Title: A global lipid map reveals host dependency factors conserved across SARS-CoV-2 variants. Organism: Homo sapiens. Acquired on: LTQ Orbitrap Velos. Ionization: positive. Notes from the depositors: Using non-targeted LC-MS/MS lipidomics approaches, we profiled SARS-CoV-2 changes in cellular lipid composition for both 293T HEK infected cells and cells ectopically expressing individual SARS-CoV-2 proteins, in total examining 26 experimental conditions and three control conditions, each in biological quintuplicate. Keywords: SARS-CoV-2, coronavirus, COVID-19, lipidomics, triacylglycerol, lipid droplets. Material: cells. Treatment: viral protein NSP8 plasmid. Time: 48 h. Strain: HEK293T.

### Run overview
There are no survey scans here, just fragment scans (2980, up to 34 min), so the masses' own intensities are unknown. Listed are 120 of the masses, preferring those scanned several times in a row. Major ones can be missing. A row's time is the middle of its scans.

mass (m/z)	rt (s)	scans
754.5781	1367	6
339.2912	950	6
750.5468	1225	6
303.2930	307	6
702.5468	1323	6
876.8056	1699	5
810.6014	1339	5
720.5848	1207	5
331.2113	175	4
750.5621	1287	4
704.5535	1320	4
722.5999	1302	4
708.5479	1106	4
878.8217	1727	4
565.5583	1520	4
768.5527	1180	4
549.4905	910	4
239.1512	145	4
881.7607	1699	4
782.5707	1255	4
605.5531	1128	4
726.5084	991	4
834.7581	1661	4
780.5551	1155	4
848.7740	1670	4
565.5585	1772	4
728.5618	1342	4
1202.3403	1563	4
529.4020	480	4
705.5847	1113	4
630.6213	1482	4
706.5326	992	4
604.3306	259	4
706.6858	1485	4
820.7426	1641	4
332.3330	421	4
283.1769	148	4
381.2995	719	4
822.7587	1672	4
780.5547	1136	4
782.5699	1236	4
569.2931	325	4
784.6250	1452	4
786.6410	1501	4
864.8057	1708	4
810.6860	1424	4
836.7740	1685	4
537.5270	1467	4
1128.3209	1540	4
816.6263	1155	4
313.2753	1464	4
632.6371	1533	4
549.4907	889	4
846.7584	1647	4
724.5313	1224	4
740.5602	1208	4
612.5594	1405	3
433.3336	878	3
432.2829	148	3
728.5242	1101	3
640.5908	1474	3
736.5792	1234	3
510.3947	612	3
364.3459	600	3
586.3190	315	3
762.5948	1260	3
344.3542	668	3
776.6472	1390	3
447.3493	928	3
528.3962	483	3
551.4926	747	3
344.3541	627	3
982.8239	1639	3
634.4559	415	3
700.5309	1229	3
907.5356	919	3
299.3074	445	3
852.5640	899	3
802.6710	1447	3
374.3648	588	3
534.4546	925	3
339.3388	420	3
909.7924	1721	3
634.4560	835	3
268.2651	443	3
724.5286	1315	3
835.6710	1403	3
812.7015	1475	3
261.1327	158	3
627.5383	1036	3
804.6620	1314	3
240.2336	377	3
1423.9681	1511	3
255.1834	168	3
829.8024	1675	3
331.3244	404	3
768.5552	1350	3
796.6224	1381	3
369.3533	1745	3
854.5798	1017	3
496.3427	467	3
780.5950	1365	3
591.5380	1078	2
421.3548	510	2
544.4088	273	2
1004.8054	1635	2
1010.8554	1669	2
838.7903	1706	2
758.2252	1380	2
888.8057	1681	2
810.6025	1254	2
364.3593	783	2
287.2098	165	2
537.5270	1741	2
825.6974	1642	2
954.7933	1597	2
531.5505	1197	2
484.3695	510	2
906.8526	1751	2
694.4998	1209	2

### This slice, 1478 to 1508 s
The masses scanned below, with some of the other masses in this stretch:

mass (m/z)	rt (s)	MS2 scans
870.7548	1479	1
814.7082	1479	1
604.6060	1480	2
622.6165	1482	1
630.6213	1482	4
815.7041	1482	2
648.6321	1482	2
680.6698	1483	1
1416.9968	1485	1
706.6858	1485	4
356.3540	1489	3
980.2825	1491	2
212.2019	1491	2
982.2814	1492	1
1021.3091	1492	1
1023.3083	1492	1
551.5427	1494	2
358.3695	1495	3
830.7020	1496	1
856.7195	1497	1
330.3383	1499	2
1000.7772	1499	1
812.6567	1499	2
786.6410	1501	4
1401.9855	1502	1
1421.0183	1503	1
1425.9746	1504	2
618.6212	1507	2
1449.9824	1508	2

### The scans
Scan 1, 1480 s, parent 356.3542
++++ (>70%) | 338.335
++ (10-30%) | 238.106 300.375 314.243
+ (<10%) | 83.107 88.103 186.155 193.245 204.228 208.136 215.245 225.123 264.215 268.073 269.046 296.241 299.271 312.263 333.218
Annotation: Best ion formula, uncertain: C22H46NO2+. Some main peaks are unassigned, so the spectrum may be mixed.

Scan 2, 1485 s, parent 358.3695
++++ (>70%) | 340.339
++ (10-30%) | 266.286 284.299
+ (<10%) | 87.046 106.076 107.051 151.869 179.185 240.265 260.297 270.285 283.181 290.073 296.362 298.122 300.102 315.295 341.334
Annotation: Best ion formula, uncertain: C22H48NO2+. Some main peaks are unassigned, so the spectrum may be mixed.

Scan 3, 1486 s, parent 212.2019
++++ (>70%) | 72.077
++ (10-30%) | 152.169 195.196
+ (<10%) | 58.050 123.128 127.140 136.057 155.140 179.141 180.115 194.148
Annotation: Composition C13H26NO+; not identified further. This scan alone may not settle the call. Some main peaks are unassigned, so the spectrum may be mixed.

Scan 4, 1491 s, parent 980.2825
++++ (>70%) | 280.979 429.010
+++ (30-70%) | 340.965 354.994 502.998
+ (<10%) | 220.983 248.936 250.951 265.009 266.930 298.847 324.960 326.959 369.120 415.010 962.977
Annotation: Reads as siloxane background ion. This scan alone may not settle the call.

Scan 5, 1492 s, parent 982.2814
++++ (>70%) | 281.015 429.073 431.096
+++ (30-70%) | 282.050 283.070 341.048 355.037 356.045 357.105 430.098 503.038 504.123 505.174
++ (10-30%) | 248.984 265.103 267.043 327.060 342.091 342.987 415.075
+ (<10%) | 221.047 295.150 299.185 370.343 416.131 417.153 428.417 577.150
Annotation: Reads as siloxane background ion. This scan alone may not settle the call.

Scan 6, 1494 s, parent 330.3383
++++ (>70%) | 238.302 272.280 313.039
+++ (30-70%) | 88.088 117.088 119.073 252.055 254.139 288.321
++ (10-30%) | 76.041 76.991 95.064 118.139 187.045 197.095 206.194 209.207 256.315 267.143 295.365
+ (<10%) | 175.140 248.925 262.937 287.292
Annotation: Best ion formula, uncertain: C20H44NO2+. Some main peaks are unassigned, so the spectrum may be mixed.

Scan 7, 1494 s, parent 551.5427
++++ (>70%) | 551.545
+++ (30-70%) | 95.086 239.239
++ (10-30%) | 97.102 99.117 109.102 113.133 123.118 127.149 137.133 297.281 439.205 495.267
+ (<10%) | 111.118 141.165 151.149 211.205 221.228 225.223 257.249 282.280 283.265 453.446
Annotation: Best ion formula, uncertain: C36H71O3+. This ion alone may not settle the call.
Peak formulas, by exact mass: 95.086 C7H11+ | 97.102 C7H13+ | 99.117 C7H15+ | 109.102 C8H13+ | 111.118 C8H15+ | 113.133 C8H17+ | 123.118 C9H15+ | 127.149 C9H19+ | 137.133 C10H17+ | 141.165 C10H21+ | 151.149 C11H19+ | 221.228 C16H29+ | 225.223 C15H29O+ | 239.239 C16H31O+ | 257.249 C16H33O2+ | 283.265 C18H35O2+ | 297.281 C19H37O2+ | 551.545 C36H71O3+ (precursor)

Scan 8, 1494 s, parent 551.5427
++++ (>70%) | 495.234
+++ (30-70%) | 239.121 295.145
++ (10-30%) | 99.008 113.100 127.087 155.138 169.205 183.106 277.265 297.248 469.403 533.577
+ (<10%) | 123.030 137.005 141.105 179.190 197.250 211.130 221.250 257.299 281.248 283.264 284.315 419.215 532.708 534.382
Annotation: Best ion formula, uncertain: C36H71O3+. This ion alone may not settle the call.

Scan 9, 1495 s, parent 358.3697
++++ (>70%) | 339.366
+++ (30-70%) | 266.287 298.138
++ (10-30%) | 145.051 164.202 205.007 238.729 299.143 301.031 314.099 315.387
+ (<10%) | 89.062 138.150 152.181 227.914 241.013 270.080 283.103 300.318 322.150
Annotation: Best ion formula, uncertain: C22H48NO2+. Some main peaks are unassigned, so the spectrum may be mixed.

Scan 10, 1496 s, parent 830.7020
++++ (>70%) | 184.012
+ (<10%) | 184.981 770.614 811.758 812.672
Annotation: Best ion formula, uncertain: C48H97NO7P+. This scan alone may not settle the call.

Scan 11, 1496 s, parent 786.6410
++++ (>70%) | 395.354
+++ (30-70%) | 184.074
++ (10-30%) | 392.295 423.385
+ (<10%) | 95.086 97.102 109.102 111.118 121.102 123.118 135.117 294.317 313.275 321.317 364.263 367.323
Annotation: A weak lead: PE O-40:2, C45H88NO7P, [M+H]+.
Peak formulas, by exact mass: 95.086 C7H11+ | 97.102 C7H13+ | 184.074 C5H15NO4P+ | 294.317 C20H40N+ | 321.317 C22H41O+ | 367.323 C23H43O3+ | 392.295 C20H43NO4P+ | 395.354 C25H47O3+ | 423.385 C27H51O3+

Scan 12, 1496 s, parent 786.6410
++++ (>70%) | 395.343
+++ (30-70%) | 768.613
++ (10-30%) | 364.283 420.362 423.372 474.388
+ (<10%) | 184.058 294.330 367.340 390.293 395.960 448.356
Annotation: A weak lead: PE 40:0, C45H90NO8P, [M+H-H2O]+.
Peak formulas, by exact mass: 420.362 C23H51NO3P+ | 448.356 C24H51NO4P+

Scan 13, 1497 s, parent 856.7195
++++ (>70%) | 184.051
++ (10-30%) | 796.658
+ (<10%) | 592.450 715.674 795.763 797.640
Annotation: Best ion formula, uncertain: C50H99NO7P+. This scan alone may not settle the call.

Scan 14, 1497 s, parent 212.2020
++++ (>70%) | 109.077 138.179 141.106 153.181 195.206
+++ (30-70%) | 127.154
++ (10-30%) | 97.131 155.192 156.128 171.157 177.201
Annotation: Best ion formula, uncertain: C13H26NO+. Some main peaks are unassigned, so the spectrum may be mixed.

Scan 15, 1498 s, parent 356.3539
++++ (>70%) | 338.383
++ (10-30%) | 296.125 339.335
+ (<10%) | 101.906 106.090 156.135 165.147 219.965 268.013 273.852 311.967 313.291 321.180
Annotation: Best ion formula, uncertain: C22H46NO2+. Some main peaks are unassigned, so the spectrum may be mixed.

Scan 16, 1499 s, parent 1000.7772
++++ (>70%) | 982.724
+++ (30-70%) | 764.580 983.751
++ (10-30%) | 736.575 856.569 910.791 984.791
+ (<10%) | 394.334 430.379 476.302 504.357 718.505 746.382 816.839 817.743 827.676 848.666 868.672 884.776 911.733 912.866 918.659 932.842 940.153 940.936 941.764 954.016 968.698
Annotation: Best ion formula, uncertain: C60H107NO8P+. This scan alone may not settle the call.

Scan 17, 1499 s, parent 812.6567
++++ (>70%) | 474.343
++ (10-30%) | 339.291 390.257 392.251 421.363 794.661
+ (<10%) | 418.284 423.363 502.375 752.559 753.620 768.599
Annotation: Best ion formula, uncertain: C47H91NO7P+.

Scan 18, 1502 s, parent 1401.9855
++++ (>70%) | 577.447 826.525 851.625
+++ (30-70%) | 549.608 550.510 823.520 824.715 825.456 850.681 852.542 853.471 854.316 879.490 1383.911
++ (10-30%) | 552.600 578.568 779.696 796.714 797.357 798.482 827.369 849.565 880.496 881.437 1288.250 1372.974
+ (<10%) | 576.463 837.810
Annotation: Best ion formula, uncertain: C77H143O17P2+. This ion alone may not settle the call. Some main peaks are unassigned, so the spectrum may be mixed.

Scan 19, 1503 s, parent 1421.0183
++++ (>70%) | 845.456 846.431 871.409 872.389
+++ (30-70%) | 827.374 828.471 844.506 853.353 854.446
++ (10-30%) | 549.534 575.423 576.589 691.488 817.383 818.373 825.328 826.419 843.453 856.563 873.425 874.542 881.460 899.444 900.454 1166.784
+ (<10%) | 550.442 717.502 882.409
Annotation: Best ion formula, uncertain: C77H146NO17P2+. What was isolated is the M+2 isotope of that ion.

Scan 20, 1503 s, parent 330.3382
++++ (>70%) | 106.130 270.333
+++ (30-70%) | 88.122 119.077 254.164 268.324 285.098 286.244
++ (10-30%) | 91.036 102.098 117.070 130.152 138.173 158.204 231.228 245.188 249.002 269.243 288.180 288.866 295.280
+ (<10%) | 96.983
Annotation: Best ion formula, uncertain: C20H44NO2+. Some main peaks are unassigned, so the spectrum may be mixed.

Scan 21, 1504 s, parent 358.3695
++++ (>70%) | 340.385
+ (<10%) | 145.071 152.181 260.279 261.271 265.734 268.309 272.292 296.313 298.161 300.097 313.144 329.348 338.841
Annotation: Best ion formula, uncertain: C22H48NO2+. Some main peaks are unassigned, so the spectrum may be mixed.

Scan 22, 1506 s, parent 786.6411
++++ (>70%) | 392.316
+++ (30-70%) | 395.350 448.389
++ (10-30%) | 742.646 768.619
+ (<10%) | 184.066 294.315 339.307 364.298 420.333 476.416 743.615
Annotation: Best ion formula, uncertain: C45H89NO7P+.

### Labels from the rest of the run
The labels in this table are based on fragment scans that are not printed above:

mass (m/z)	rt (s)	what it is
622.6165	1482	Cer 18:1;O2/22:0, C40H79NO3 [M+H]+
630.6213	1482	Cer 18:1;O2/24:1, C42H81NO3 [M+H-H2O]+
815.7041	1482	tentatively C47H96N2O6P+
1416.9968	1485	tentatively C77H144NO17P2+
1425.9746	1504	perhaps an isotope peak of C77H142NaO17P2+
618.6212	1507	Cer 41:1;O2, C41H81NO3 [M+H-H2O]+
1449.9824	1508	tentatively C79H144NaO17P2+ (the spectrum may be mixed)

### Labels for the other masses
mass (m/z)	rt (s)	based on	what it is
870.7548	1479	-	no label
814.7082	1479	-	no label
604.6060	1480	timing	probably [M+H-H2O]+ of the molecule that gives 622.6165 (Cer 18:1;O2/22:0)
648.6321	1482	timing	probably [M+H]+ of the molecule that gives 630.6213 (Cer 18:1;O2/24:1)
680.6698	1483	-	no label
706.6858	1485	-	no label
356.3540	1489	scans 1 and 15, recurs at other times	tentatively C22H46NO2+ (the spectrum may be mixed) (perhaps background, or a peak's tail)
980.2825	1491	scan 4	probably a siloxane background ion
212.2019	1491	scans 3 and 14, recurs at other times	probably C13H26NO+ (the spectrum may be mixed) (perhaps background, or a peak's tail)
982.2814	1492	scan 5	probably a siloxane background ion
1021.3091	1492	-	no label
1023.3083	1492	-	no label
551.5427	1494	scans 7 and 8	tentatively C36H71O3+
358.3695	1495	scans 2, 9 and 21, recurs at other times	tentatively C22H48NO2+ (the spectrum may be mixed) (perhaps background, or a peak's tail)
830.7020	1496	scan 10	tentatively C48H97NO7P+
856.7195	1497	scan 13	tentatively C50H99NO7P+
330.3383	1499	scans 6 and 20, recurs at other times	tentatively C20H44NO2+ (the spectrum may be mixed) (perhaps background, or a peak's tail)
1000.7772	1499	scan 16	tentatively C60H107NO8P+
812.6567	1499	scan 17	tentatively C47H91NO7P+
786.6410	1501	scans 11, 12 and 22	tentatively PE O-40:2, C45H88NO7P [M+H]+
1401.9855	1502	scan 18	tentatively C77H143O17P2+ (the spectrum may be mixed)
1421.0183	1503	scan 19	perhaps an isotope peak of C77H146NO17P2+

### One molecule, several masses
- At 1482 s, 2 masses probably come from one molecule, Cer 18:1;O2/22:0 (C40H79NO3): 622.6165 [M+H]+ and 604.6060 [M+H-H2O]+.
- At 1482 s, 2 masses probably come from one molecule, Cer 18:1;O2/24:1 (C42H81NO3): 630.6213 [M+H-H2O]+ and 648.6321 [M+H]+.